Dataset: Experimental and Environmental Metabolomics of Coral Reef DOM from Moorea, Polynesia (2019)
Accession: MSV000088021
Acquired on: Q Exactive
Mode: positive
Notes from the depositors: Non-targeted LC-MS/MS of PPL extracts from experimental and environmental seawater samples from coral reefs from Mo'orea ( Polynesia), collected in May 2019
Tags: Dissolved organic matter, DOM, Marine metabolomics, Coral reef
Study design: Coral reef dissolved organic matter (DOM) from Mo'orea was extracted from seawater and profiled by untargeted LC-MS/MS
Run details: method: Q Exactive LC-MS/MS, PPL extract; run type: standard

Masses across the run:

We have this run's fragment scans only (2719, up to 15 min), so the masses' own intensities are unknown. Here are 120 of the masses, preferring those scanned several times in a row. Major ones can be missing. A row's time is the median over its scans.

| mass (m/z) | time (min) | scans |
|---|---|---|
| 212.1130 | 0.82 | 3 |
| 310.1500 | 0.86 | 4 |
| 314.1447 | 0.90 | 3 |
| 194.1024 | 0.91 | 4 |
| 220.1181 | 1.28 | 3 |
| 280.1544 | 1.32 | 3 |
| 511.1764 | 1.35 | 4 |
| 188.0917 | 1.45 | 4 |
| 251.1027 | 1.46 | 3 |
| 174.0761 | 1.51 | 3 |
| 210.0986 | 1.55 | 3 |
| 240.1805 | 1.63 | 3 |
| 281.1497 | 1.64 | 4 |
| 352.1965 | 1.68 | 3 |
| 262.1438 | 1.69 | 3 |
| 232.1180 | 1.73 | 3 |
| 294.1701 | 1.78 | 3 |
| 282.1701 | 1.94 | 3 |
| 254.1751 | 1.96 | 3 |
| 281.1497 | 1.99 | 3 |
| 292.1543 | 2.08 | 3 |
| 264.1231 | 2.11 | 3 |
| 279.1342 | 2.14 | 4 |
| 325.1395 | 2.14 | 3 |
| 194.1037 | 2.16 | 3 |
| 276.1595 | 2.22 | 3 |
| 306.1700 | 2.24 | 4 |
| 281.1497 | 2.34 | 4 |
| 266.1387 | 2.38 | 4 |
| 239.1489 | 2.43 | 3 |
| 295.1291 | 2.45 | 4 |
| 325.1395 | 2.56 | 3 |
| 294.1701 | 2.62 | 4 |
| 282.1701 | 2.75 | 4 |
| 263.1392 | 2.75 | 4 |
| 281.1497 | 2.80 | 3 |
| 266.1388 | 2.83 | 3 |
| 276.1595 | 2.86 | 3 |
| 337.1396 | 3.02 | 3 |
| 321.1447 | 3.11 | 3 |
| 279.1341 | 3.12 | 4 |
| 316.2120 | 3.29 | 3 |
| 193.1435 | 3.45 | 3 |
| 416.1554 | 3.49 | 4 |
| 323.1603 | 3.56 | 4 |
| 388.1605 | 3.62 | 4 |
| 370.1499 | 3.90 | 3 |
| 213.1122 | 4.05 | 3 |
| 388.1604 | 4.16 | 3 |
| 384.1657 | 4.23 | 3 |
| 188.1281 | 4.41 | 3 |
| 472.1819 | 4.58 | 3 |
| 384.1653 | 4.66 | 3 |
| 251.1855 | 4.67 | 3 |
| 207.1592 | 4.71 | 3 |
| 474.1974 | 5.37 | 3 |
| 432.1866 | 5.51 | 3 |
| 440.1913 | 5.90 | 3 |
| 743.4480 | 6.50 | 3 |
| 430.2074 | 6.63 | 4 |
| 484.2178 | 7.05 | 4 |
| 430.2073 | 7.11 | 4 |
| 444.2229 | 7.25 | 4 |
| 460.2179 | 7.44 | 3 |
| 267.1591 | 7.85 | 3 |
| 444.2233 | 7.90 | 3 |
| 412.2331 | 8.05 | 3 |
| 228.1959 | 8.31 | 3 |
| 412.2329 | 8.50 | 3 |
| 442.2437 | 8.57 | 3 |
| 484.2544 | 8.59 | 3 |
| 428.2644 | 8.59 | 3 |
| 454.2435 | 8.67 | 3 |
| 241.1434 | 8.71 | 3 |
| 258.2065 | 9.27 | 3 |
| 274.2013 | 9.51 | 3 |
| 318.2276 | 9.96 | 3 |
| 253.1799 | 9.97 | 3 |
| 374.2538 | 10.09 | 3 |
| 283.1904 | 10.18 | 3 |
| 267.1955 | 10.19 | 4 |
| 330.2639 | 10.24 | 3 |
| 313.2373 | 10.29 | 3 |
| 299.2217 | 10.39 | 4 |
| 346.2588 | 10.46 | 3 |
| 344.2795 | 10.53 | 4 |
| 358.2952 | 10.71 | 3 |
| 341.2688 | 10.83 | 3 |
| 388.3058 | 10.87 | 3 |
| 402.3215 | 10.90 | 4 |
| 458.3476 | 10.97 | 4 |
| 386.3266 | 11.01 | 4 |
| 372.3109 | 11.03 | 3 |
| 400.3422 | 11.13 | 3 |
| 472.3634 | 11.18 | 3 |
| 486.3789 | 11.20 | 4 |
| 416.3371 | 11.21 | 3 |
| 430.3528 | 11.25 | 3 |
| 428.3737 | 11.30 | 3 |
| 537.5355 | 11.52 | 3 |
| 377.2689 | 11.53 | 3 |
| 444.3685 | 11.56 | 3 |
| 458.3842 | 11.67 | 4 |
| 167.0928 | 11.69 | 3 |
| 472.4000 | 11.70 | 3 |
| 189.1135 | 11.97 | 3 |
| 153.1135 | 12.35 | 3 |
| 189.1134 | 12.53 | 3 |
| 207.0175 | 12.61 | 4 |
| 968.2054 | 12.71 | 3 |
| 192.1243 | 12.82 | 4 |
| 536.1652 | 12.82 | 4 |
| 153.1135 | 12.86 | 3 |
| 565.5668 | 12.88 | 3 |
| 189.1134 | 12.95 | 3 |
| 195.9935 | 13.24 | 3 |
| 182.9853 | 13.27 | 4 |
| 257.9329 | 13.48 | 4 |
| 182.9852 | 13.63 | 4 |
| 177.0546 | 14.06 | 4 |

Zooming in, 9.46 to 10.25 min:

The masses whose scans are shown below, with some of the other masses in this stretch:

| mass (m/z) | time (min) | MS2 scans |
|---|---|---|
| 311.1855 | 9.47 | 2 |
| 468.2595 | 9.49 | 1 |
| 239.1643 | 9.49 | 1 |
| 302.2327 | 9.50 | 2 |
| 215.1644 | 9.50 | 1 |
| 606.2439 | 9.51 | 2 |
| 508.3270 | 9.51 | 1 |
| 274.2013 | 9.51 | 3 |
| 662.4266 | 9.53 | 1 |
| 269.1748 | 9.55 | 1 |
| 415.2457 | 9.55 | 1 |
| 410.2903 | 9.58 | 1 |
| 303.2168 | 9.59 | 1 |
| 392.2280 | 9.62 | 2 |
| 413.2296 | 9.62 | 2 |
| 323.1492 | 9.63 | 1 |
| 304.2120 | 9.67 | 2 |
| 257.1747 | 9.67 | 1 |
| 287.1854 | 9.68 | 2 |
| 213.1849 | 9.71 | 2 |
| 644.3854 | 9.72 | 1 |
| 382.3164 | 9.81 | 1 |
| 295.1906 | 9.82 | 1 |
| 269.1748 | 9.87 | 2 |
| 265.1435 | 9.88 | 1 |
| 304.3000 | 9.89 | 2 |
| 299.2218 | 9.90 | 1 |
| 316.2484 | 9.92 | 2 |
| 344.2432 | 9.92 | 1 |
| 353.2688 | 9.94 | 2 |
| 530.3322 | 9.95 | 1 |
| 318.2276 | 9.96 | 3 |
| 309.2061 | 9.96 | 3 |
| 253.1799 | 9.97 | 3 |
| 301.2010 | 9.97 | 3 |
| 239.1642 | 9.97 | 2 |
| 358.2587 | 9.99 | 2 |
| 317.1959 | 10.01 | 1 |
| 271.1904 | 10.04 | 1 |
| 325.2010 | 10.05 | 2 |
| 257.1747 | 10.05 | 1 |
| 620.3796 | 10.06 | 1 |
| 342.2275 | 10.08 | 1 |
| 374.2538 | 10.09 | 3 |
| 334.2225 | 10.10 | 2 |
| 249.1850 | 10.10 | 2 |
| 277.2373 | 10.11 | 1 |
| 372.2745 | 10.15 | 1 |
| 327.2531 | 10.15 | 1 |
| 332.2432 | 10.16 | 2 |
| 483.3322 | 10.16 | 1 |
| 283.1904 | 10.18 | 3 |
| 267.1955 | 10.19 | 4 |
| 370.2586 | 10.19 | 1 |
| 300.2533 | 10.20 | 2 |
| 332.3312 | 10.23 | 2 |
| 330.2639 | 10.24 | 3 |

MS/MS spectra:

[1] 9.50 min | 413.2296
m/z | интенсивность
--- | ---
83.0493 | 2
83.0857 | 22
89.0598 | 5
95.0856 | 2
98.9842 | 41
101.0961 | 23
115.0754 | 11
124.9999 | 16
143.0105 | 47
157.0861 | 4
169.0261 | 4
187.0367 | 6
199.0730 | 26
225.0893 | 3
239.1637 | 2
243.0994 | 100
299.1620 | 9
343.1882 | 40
Ion C18H38O8P+, likely [M+H]+ of C18H37O8P; structure open. (p = 0.87).
Assigned peaks: 343.1882 C14H32O7P+ (loss of C4H6O) | 299.1620 C12H28O6P+ (loss of C6H10O2) | 243.0994 C8H20O6P+ (loss of C10H18O2) | 199.0730 C6H16O5P+ | 187.0367 C4H12O6P+ | 169.0261 C4H10O5P+ | 157.0861 C8H13O3+ | 143.0105 C2H8O5P+ | 124.9999 C2H6O4P+ | 115.0754 C6H11O2+ | 101.0961 C6H13O+ | 98.9842 H4O4P+ | 89.0598 C4H9O2+ | 83.0857 C6H11+
Possible structures for C18H37O8P [M+H]+ (probability): bis(2-butoxyethyl) 2-(4-oxobutoxy)ethyl phosphate, CCCCOCCOP(=O)(OCCOCCCC)OCCOCCCC=O (7%) | CCCCOCCOP(=O)(OCCOCCCC)OCCOCCC(C)=O (in silico) (7%) | none of these (86%)

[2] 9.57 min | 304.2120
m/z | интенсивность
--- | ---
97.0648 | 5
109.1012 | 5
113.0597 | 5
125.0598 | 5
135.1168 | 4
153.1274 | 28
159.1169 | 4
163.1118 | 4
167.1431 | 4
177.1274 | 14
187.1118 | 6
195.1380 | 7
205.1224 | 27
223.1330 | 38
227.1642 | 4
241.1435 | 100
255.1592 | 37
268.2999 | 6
The ion is C15H30NO5+. (p = 1.00).
Assigned peaks: 255.1592 C14H23O4+ | 241.1435 C13H21O4+ | 223.1330 C13H19O3+ | 205.1224 C13H17O2+ | 195.1380 C12H19O2+ | 187.1118 C13H15O+ | 177.1274 C12H17O+ | 163.1118 C11H15O+ | 159.1169 C12H15+ | 153.1274 C10H17O+ (loss of C5H13NO4) | 125.0598 C7H9O2+ | 113.0597 C6H9O2+ (loss of C9H21NO3) | 109.1012 C8H13+ (loss of C7H17NO5) | 97.0648 C6H9O+

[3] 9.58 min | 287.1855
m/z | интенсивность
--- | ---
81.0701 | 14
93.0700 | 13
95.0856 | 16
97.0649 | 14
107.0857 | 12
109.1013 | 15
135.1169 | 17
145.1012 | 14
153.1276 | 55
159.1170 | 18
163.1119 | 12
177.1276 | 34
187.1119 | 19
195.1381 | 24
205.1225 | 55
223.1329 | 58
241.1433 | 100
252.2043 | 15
Ion C15H27O5+, likely [M+H]+ of C15H26O5; structure open. (p = 0.98).
Assigned peaks: 241.1433 C13H21O4+ (loss of C2H6O) | 223.1329 C13H19O3+ | 205.1225 C13H17O2+ | 195.1381 C12H19O2+ (loss of C3H8O3) | 187.1119 C13H15O+ | 177.1276 C12H17O+ | 159.1170 C12H15+ | 153.1276 C10H17O+ (loss of C5H10O4) | 145.1012 C11H13+ | 135.1169 C10H15+ (loss of C5H12O5) | 109.1013 C8H13+ (loss of C7H14O5) | 107.0857 C8H11+ (loss of C7H16O5) | 97.0649 C6H9O+ (loss of C9H18O4) | 95.0856 C7H11+ (loss of C8H16O5) | 93.0700 C7H9+ (loss of C8H18O5) | 81.0701 C6H9+

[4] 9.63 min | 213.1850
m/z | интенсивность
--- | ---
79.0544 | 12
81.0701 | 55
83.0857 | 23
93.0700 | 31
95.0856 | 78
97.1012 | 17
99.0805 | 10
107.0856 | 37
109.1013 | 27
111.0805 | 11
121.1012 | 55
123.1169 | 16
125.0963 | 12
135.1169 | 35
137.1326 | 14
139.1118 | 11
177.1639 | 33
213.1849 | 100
Ion C13H25O2+, likely [M+H]+ of C13H24O2; structure open. (p = 0.91).
Assigned peaks: 213.1849 C13H25O2+ (precursor) | 177.1639 C13H21+ (loss of 2 H2O) | 139.1118 C9H15O+ (loss of C4H10O) | 137.1326 C10H17+ (loss of C3H8O2) | 135.1169 C10H15+ | 125.0963 C8H13O+ (loss of C5H12O) | 123.1169 C9H15+ (loss of C4H10O2) | 111.0805 C7H11O+ (loss of C6H14O) | 109.1013 C8H13+ (loss of C5H12O2) | 107.0856 C8H11+ | 99.0805 C6H11O+ (loss of C7H14O) | 97.1012 C7H13+ (loss of C6H12O2) | 95.0856 C7H11+ (loss of C6H14O2) | 93.0700 C7H9+ | 83.0857 C6H11+ (loss of C7H14O2) | 81.0701 C6H9+ (loss of C7H16O2) | 79.0544 C6H7+

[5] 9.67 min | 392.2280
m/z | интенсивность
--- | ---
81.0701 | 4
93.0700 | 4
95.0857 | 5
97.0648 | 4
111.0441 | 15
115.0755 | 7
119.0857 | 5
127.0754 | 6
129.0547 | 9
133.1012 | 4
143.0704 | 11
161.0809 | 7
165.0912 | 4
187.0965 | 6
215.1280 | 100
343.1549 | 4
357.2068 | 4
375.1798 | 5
Ion C18H34NO8+, likely [M+NH4]+ of C18H30O8; structure open. (p = 0.96).
Assigned peaks: 215.1280 C11H19O4+ (loss of C7H15NO4) | 187.0965 C9H15O4+ | 165.0912 C10H13O2+ | 161.0809 C7H13O4+ | 143.0704 C7H11O3+ | 133.1012 C10H13+ | 129.0547 C6H9O3+ | 127.0754 C7H11O2+ | 119.0857 C9H11+ | 115.0755 C6H11O2+ | 111.0441 C6H7O2+ | 97.0648 C6H9O+ | 95.0857 C7H11+ | 93.0700 C7H9+ | 81.0701 C6H9+

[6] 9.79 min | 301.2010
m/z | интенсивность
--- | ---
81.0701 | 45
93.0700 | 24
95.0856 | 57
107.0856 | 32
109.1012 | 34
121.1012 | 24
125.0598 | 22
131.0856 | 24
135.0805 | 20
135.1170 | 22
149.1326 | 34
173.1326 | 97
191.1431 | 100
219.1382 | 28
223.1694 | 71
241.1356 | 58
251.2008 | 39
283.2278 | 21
Ion C16H29O5+, likely [M+H]+ of C16H28O5; structure open. (p = 0.93).
Assigned peaks: 223.1694 C14H23O2+ (loss of C2H6O3) | 219.1382 C14H19O2+ | 191.1431 C13H19O+ | 173.1326 C13H17+ | 149.1326 C11H17+ (loss of C5H12O5) | 135.1170 C10H15+ (loss of C6H14O5) | 135.0805 C9H11O+ | 131.0856 C10H11+ | 125.0598 C7H9O2+ (loss of C9H20O3) | 121.1012 C9H13+ (loss of C7H16O5) | 109.1012 C8H13+ (loss of C8H16O5) | 107.0856 C8H11+ (loss of C8H18O5) | 95.0856 C7H11+ | 93.0700 C7H9+ | 81.0701 C6H9+

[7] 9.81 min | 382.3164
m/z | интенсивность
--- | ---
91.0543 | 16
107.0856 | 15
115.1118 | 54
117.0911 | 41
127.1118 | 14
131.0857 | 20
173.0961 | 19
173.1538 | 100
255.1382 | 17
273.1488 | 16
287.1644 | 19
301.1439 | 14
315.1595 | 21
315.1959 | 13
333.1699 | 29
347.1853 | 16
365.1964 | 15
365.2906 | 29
Ion C19H44NO6+, likely [M+NH4]+ of C19H40O6; structure open. (p = 0.96).
Assigned peaks: 365.2906 C19H41O6+ (loss of NH3) | 173.1538 C10H21O2+ | 131.0857 C10H11+ | 127.1118 C8H15O+ | 117.0911 C6H13O2+ | 115.1118 C7H15O+ | 107.0856 C8H11+ | 91.0543 C7H7+

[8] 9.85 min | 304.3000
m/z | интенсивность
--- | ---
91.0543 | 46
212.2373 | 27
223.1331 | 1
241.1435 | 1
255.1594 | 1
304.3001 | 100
The ion is C21H38N+. (p = 1.00).
Assigned peaks: 304.3001 C21H38N+ (precursor) | 212.2373 C14H30N+ (loss of C7H8) | 91.0543 C7H7+

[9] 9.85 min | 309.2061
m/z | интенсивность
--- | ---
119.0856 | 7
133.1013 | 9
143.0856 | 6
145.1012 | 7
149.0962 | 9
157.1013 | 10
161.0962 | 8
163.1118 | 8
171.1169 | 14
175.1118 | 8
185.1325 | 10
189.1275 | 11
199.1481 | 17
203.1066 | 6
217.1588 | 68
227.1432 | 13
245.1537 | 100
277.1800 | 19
The ion is C18H29O4+. (p = 1.00).
Assigned peaks: 277.1800 C17H25O3+ (loss of CH4O) | 245.1537 C16H21O2+ | 227.1432 C16H19O+ | 217.1588 C15H21O+ (loss of C3H8O3) | 199.1481 C15H19+ | 189.1275 C13H17O+ (loss of C5H12O3) | 175.1118 C12H15O+ (loss of C6H14O3) | 163.1118 C11H15O+ (loss of C7H14O3) | 161.0962 C11H13O+ (loss of C7H16O3) | 157.1013 C12H13+ | 149.0962 C10H13O+ (loss of C8H16O3) | 145.1012 C11H13+ (loss of C7H16O4) | 143.0856 C11H11+ | 133.1013 C10H13+ (loss of C8H16O4) | 119.0856 C9H11+ (loss of C9H18O4)

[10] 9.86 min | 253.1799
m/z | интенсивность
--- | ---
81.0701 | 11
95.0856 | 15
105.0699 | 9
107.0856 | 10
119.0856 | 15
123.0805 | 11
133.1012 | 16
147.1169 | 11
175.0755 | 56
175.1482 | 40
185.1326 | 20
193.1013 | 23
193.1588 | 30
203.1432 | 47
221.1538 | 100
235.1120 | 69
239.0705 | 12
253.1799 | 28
The ion is C15H25O3+. (p = 1.00).
Assigned peaks: 253.1799 C15H25O3+ (precursor) | 221.1538 C14H21O2+ (loss of CH4O) | 203.1432 C14H19O+ | 193.1588 C13H21O+ (loss of C2H4O2) | 185.1326 C14H17+ | 175.1482 C13H19+ (loss of C2H6O3) | 147.1169 C11H15+ (loss of C4H10O3) | 133.1012 C10H13+ (loss of C5H12O3) | 123.0805 C8H11O+ (loss of C7H14O2) | 119.0856 C9H11+ (loss of C6H14O3) | 107.0856 C8H11+ (loss of C7H14O3) | 105.0699 C8H9+ (loss of C7H16O3) | 95.0856 C7H11+ (loss of C8H14O3) | 81.0701 C6H9+ (loss of C9H16O3)

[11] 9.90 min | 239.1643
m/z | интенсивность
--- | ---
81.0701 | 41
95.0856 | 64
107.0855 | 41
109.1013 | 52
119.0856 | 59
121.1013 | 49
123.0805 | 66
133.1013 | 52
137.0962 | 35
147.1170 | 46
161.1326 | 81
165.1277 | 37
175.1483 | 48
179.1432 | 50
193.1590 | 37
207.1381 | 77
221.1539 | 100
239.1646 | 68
Level 3: related to the [M+H]+ ion of Methyl jasmonate, CCC=CCC1C(=O)CCC1CC(=O)OC, with +CH2 (+14.0157 Da). So [M+H]+ of C14H22O3. Treat the relationship as a lead only.
Assigned peaks: 239.1646 C14H23O3+ (precursor) | 221.1539 C14H21O2+ (loss of H2O) | 207.1381 C13H19O2+ (loss of CH4O) | 179.1432 C12H19O+ (loss of C2H4O2) | 175.1483 C13H19+ (loss of CH2O2 + H2O) | 165.1277 C11H17O+ (loss of C3H6O2) | 161.1326 C12H17+ (loss of C2H6O3) | 147.1170 C11H15+ (loss of C3H8O3) | 137.0962 C9H13O+ (loss of C5H10O2) | 133.1013 C10H13+ (loss of C4H10O3) | 123.0805 C8H11O+ (loss of C6H12O2) | 121.1013 C9H13+ (loss of C5H10O3) | 119.0856 C9H11+ (loss of C5H12O3) | 109.1013 C8H13+ (loss of C6H10O3) | 107.0855 C8H11+ (loss of C6H12O3) | 95.0856 C7H11+ (loss of C7H12O3) | 81.0701 C6H9+ (loss of C8H14O3)

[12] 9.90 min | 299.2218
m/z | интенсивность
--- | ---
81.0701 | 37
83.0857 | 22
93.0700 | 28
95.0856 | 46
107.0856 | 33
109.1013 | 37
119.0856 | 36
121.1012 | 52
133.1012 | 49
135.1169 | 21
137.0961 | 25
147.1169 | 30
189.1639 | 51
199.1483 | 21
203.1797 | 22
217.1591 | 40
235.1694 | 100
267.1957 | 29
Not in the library, but it fragments like methyl (2E,6E,10R)-10,11-dihydroxy-3,7,11-trimethyldodeca-2,6-dienoate (COC(=O)C=C(C)CCC=C(C)CCC(O)C(C)(C)O) offset by +14.0157 = +CH2. Formula C17H30O4, [M+H]+. The link is tentative.
Assigned peaks: 267.1957 C16H27O3+ (loss of CH4O) | 235.1694 C15H23O2+ | 217.1591 C15H21O+ | 203.1797 C15H23+ | 199.1483 C15H19+ | 189.1639 C14H21+ | 147.1169 C11H15+ | 137.0961 C9H13O+ (loss of C8H18O3) | 135.1169 C10H15+ (loss of C7H16O4) | 133.1012 C10H13+ | 121.1012 C9H13+ (loss of C8H18O4) | 119.0856 C9H11+ | 109.1013 C8H13+ (loss of C9H18O4) | 107.0856 C8H11+ (loss of C9H20O4) | 95.0856 C7H11+ | 93.0700 C7H9+ | 83.0857 C6H11+ | 81.0701 C6H9+

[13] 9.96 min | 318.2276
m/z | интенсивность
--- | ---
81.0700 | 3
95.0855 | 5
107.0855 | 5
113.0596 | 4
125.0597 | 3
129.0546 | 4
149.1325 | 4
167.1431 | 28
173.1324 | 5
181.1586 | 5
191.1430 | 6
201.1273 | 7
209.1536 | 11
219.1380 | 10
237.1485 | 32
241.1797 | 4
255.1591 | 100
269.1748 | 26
Elutes with scan 6, and the two masses fit one molecule, C16H28O5, as [M+H]+ there and [M+NH4]+ here. So this ion is probably C16H32NO5+.
Assigned peaks: 269.1748 C15H25O4+ | 255.1591 C14H23O4+ | 241.1797 C14H25O3+ (loss of C2H7NO2) | 237.1485 C14H21O3+ | 219.1380 C14H19O2+ | 209.1536 C13H21O2+ | 201.1273 C14H17O+ | 191.1430 C13H19O+ | 181.1586 C12H21O+ (loss of C4H11NO4) | 173.1324 C13H17+ | 167.1431 C11H19O+ (loss of C5H13NO4) | 149.1325 C11H17+ | 113.0596 C6H9O2+ | 107.0855 C8H11+ | 95.0855 C7H11+

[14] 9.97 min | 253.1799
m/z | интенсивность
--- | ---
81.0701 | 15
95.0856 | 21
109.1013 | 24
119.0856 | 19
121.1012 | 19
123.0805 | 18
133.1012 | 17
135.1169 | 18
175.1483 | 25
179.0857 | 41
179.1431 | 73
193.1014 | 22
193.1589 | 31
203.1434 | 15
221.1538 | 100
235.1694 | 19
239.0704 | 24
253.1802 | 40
The ion is C15H25O3+. (p = 1.00).
Assigned peaks: 253.1802 C15H25O3+ (precursor) | 235.1694 C15H23O2+ (loss of H2O) | 221.1538 C14H21O2+ (loss of CH4O) | 203.1434 C14H19O+ | 193.1589 C13H21O+ (loss of C2H4O2) | 179.1431 C12H19O+ (loss of C3H6O2) | 175.1483 C13H19+ (loss of C2H6O3) | 135.1169 C10H15+ (loss of C5H10O3) | 133.1012 C10H13+ (loss of C5H12O3) | 123.0805 C8H11O+ (loss of C7H14O2) | 121.1012 C9H13+ (loss of C6H12O3) | 119.0856 C9H11+ (loss of C6H14O3) | 109.1013 C8H13+ (loss of C7H12O3) | 95.0856 C7H11+ (loss of C8H14O3) | 81.0701 C6H9+ (loss of C9H16O3)

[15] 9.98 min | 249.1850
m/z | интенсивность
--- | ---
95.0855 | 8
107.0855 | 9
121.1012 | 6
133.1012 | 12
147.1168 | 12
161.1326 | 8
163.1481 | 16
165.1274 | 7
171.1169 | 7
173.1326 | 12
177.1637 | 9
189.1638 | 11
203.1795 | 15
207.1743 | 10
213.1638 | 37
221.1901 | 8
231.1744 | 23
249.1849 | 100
The ion is C16H25O2+. (p = 1.00).
Assigned peaks: 249.1849 C16H25O2+ (precursor) | 231.1744 C16H23O+ (loss of H2O) | 221.1901 C15H25O+ (loss of CO) | 213.1638 C16H21+ (loss of 2 H2O) | 207.1743 C14H23O+ (loss of C2H2O) | 203.1795 C15H23+ (loss of CH2O2) | 189.1638 C14H21+ (loss of C2H4O2) | 177.1637 C13H21+ (loss of C3H4O2) | 173.1326 C13H17+ (loss of C3H8O2) | 171.1169 C13H15+ | 165.1274 C11H17O+ (loss of C5H8O) | 163.1481 C12H19+ (loss of C4H6O2) | 161.1326 C12H17+ (loss of C4H8O2) | 147.1168 C11H15+ (loss of C5H10O2) | 133.1012 C10H13+ (loss of C6H12O2) | 121.1012 C9H13+ (loss of C7H12O2) | 107.0855 C8H11+ (loss of C8H14O2) | 95.0855 C7H11+ (loss of C9H14O2)

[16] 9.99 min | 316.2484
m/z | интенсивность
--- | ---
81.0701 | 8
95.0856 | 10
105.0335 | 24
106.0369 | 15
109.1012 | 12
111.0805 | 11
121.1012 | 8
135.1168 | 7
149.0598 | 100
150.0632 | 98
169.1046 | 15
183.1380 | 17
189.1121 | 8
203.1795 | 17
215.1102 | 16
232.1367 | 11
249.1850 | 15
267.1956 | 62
Elutes with scan 12, and the two masses fit one molecule, C17H30O4, as [M+H]+ there and [M+NH4]+ here. So this ion is probably C17H34NO4+.
Assigned peaks: 267.1956 C16H27O3+ | 249.1850 C16H25O2+ | 203.1795 C15H23+ | 189.1121 C9H17O4+ (loss of C8H17N) | 183.1380 C11H19O2+ (loss of C6H15NO2) | 149.0598 C9H9O2+ | 135.1168 C10H15+ | 121.1012 C9H13+ | 111.0805 C7H11O+ | 109.1012 C8H13+ | 105.0335 C7H5O+ | 95.0856 C7H11+ | 81.0701 C6H9+

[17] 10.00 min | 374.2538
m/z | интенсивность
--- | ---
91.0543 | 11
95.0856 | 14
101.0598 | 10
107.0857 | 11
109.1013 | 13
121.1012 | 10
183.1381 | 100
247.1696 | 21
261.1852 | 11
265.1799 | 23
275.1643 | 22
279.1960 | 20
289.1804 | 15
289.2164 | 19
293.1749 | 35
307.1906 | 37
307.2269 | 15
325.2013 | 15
Ion C19H36NO6+, likely [M+NH4]+ of C19H32O6; structure open. (p = 0.98).
Assigned peaks: 325.2013 C18H29O5+ | 307.1906 C18H27O4+ | 293.1749 C17H25O4+ | 289.1804 C18H25O3+ | 279.1960 C17H27O3+ | 275.1643 C17H23O3+ | 265.1799 C16H25O3+ | 261.1852 C17H25O2+ | 247.1696 C16H23O2+ | 183.1381 C11H19O2+ (loss of C8H17NO4) | 121.1012 C9H13+ | 109.1013 C8H13+ | 107.0857 C8H11+ | 101.0598 C5H9O2+ | 95.0856 C7H11+ | 91.0543 C7H7+

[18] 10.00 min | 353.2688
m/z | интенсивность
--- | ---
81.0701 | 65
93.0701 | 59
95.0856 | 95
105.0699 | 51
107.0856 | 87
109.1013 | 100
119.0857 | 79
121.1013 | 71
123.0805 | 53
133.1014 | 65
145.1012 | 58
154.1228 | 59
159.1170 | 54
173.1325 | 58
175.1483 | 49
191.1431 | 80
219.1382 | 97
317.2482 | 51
Ion C21H37O4+, likely [M+H]+ of C21H36O4; structure open. (p = 0.92).
Assigned peaks: 317.2482 C21H33O2+ (loss of 2 H2O) | 191.1431 C13H19O+ (loss of C8H18O3) | 175.1483 C13H19+ (loss of C8H18O4) | 173.1325 C13H17+ | 159.1170 C12H15+ | 145.1012 C11H13+ | 133.1014 C10H13+ | 123.0805 C8H11O+ | 121.1013 C9H13+ | 119.0857 C9H11+ | 109.1013 C8H13+ | 107.0856 C8H11+ | 105.0699 C8H9+ | 95.0856 C7H11+ | 93.0701 C7H9+ | 81.0701 C6H9+

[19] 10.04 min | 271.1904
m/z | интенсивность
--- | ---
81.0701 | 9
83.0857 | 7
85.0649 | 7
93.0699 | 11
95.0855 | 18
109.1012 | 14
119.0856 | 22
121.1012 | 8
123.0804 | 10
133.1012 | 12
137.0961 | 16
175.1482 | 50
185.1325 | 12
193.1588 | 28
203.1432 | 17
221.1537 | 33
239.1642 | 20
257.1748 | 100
Tentatively the lipid FA 14:2;O2 methyl ester (C15H26O4, [M+H]+). (p = 0.55).
Assigned peaks: 257.1748 C14H25O4+ (loss of CH2) | 239.1642 C14H23O3+ (loss of CH4O) | 221.1537 C14H21O2+ | 203.1432 C14H19O+ | 193.1588 C13H21O+ (loss of C2H6O3) | 185.1325 C14H17+ | 175.1482 C13H19+ | 137.0961 C9H13O+ (loss of C6H14O3) | 133.1012 C10H13+ | 123.0804 C8H11O+ (loss of C7H16O3) | 121.1012 C9H13+ (loss of C6H14O4) | 119.0856 C9H11+ | 109.1012 C8H13+ (loss of C7H14O4) | 95.0855 C7H11+ (loss of C8H16O4) | 93.0699 C7H9+ (loss of C8H18O4) | 85.0649 C5H9O+ (loss of C10H18O3) | 83.0857 C6H11+ (loss of C9H16O4) | 81.0701 C6H9+ (loss of C9H18O4)

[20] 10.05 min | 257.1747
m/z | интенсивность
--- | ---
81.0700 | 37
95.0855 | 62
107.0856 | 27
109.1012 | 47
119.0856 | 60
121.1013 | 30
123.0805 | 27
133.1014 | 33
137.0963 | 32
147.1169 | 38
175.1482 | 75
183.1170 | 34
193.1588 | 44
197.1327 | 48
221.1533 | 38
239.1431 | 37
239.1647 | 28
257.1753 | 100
The ion is C14H25O4+. (p = 1.00).
Assigned peaks: 257.1753 C14H25O4+ (precursor) | 239.1647 C14H23O3+ (loss of H2O) | 221.1533 C14H21O2+ (loss of 2 H2O) | 193.1588 C13H21O+ (loss of CH2O2 + H2O) | 175.1482 C13H19+ | 147.1169 C11H15+ | 137.0963 C9H13O+ (loss of C5H12O3) | 133.1014 C10H13+ | 123.0805 C8H11O+ (loss of C6H14O3) | 121.1013 C9H13+ (loss of C5H12O4) | 119.0856 C9H11+ | 109.1012 C8H13+ (loss of C6H12O4) | 107.0856 C8H11+ (loss of C6H14O4) | 95.0855 C7H11+ (loss of C7H14O4) | 81.0700 C6H9+ (loss of C8H16O4)

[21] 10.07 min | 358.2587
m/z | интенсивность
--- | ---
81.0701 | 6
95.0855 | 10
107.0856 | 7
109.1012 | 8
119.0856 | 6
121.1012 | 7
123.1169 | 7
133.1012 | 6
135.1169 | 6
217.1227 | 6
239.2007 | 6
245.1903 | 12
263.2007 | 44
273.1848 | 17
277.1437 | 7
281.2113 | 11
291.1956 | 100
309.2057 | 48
The ion is C19H36NO5+. (p = 1.00).
Assigned peaks: 309.2057 C18H29O4+ | 291.1956 C18H27O3+ | 281.2113 C17H29O3+ (loss of C2H7NO2) | 273.1848 C18H25O2+ | 263.2007 C17H27O2+ | 245.1903 C17H25O+ | 239.2007 C15H27O2+ (loss of C4H9NO3) | 135.1169 C10H15+ | 133.1012 C10H13+ | 123.1169 C9H15+ | 121.1012 C9H13+ | 119.0856 C9H11+ | 109.1012 C8H13+ | 107.0856 C8H11+ | 95.0855 C7H11+ | 81.0701 C6H9+

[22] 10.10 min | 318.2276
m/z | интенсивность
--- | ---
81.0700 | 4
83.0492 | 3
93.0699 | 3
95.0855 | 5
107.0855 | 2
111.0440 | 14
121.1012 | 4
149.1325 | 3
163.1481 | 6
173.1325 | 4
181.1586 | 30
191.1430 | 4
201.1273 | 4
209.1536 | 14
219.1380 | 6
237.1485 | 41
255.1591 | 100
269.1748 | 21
This mass peaks at the same time as that of scan 6, and the two masses fit one molecule, C16H28O5, as [M+H]+ there and [M+NH4]+ here. The ion is then C16H32NO5+.
Assigned peaks: 269.1748 C15H25O4+ | 255.1591 C14H23O4+ | 237.1485 C14H21O3+ | 219.1380 C14H19O2+ | 209.1536 C13H21O2+ | 191.1430 C13H19O+ | 181.1586 C12H21O+ (loss of C4H11NO4) | 173.1325 C13H17+ | 163.1481 C12H19+ | 121.1012 C9H13+ | 111.0440 C6H7O2+ | 95.0855 C7H11+ | 81.0700 C6H9+

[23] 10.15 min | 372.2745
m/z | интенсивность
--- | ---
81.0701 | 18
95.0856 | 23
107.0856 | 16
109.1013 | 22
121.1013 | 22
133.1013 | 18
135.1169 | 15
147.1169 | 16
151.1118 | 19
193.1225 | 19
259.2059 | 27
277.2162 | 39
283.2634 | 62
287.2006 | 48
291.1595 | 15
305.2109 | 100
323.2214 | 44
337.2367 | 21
Ion C20H38NO5+, likely [M+NH4]+ of C20H34O5; structure open. (p = 1.00).
Assigned peaks: 337.2367 C20H33O4+ (loss of H2O + NH3) | 323.2214 C19H31O4+ | 305.2109 C19H29O3+ | 287.2006 C19H27O2+ | 283.2634 C18H35O2+ (loss of C2H3NO3) | 277.2162 C18H29O2+ | 259.2059 C18H27O+ | 193.1225 C12H17O2+ | 151.1118 C10H15O+ | 147.1169 C11H15+ | 135.1169 C10H15+ | 133.1013 C10H13+ | 121.1013 C9H13+ | 109.1013 C8H13+ | 107.0856 C8H11+ | 95.0856 C7H11+ | 81.0701 C6H9+

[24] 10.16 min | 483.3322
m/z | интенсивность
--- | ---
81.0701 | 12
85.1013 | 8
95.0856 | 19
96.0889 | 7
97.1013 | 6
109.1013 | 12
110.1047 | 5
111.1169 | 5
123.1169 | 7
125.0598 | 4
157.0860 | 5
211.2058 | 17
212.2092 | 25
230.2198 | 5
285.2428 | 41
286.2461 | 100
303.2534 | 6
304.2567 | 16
The ion is C27H47O7+. A better scan would help confirm this. Much of the strong signal is not assigned to this ion.

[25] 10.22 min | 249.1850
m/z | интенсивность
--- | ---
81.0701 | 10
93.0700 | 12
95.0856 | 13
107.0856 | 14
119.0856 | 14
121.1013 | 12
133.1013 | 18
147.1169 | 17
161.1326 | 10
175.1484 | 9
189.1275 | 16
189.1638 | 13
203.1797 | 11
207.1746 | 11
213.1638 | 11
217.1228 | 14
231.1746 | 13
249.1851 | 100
The ion is C16H25O2+. (p = 1.00).
Assigned peaks: 249.1851 C16H25O2+ (precursor) | 231.1746 C16H23O+ (loss of H2O) | 213.1638 C16H21+ (loss of 2 H2O) | 207.1746 C14H23O+ (loss of C2H2O) | 203.1797 C15H23+ (loss of CH2O2) | 189.1638 C14H21+ (loss of C2H4O2) | 189.1275 C13H17O+ (loss of C3H8O) | 175.1484 C13H19+ (loss of C3H6O2) | 161.1326 C12H17+ (loss of C4H8O2) | 147.1169 C11H15+ (loss of C5H10O2) | 133.1013 C10H13+ (loss of C6H12O2) | 121.1013 C9H13+ (loss of C7H12O2) | 119.0856 C9H11+ (loss of C7H14O2) | 107.0856 C8H11+ (loss of C8H14O2) | 95.0856 C7H11+ (loss of C9H14O2) | 93.0700 C7H9+ (loss of C9H16O2) | 81.0701 C6H9+ (loss of C10H16O2)

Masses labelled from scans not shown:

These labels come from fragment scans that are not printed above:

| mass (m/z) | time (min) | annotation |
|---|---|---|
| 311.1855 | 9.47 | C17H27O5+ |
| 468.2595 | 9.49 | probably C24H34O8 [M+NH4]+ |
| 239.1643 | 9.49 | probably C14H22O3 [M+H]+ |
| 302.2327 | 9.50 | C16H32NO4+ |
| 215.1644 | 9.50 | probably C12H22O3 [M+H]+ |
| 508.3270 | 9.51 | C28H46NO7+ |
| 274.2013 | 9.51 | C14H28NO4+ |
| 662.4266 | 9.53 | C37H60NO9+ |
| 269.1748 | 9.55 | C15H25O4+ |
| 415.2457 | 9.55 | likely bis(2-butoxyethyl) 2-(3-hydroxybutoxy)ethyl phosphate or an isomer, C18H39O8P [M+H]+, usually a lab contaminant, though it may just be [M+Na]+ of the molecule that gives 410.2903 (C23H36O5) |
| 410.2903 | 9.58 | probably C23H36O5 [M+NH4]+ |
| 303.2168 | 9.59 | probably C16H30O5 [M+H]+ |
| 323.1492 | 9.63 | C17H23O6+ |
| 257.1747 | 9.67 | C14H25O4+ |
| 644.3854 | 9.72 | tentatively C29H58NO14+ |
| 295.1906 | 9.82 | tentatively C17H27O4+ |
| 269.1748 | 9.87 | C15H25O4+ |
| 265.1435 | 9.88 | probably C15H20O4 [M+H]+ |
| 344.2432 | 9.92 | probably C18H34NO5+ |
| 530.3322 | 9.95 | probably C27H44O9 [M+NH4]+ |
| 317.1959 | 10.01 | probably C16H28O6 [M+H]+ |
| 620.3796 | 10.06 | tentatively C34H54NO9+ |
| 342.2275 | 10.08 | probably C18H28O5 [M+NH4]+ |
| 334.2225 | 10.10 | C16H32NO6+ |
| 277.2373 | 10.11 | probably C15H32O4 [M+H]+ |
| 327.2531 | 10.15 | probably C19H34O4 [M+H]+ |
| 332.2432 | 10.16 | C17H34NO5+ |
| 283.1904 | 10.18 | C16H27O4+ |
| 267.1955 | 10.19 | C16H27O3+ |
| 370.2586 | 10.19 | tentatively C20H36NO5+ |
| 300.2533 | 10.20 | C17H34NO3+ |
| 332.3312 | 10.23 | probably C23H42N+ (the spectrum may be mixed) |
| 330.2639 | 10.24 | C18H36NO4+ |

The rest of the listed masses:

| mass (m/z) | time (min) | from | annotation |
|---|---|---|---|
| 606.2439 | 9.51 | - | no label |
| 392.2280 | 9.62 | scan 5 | probably C18H30O8 [M+NH4]+ |
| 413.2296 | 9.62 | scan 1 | probably C18H37O8P [M+H]+ |
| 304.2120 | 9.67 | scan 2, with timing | probably [M+NH4]+ of the molecule that gives 287.1854 (C15H26O5) |
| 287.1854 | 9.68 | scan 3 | probably C15H26O5 [M+H]+ |
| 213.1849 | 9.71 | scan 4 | probably C13H24O2 [M+H]+ |
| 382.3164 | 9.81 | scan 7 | probably C19H40O6 [M+NH4]+, in a PEG-type series, so probably a contaminant |
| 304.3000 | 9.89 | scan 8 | C21H38N+ |
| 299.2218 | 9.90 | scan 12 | probably C17H30O4 [M+H]+ |
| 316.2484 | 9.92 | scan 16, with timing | probably [M+NH4]+ of the molecule that gives 299.2218 (C17H30O4) |
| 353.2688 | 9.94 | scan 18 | probably C21H36O4 [M+H]+ |
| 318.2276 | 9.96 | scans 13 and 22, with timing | probably [M+NH4]+ of the molecule that gives 301.2010 (C16H28O5) |
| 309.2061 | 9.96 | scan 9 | C18H29O4+ |
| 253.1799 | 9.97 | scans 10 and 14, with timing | probably [M+H-H2O]+ of the molecule that gives 271.1904 (tentatively FA 14:2;O2 methyl ester) |
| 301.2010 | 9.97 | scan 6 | probably C16H28O5 [M+H]+ |
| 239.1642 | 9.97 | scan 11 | probably C14H22O3 [M+H]+ |
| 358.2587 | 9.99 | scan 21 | C19H36NO5+ |
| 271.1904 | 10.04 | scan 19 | tentatively FA 14:2;O2 methyl ester, C15H26O4 [M+H]+ |
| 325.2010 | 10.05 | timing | probably [M+H]+ of the molecule that gives 342.2275 (C18H28O5) |
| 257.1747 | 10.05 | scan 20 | C14H25O4+ |
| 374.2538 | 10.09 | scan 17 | probably C19H32O6 [M+NH4]+ |
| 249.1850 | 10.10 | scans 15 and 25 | C16H25O2+ |
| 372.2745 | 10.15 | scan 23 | probably C20H34O5 [M+NH4]+ |
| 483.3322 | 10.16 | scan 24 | probably C27H47O7+ (the spectrum may be mixed) |

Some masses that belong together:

- At 9.68 min, 2 masses probably come from one molecule, C15H26O5: 287.1854 [M+H]+ and 304.2120 [M+NH4]+.
- At 9.90 min, 2 masses probably come from one molecule, C17H30O4: 299.2218 [M+H]+ and 316.2484 [M+NH4]+.
- At 9.97 min, 2 masses probably come from one molecule, C16H28O5: 301.2010 [M+H]+ and 318.2276 [M+NH4]+.
- At 10.04 min, 2 masses probably come from one molecule, tentatively FA 14:2;O2 methyl ester (C15H26O4): 271.1904 [M+H]+ and 253.1799 [M+H-H2O]+.
- At 10.08 min, 2 masses probably come from one molecule, C18H28O5: 342.2275 [M+NH4]+ and 325.2010 [M+H]+.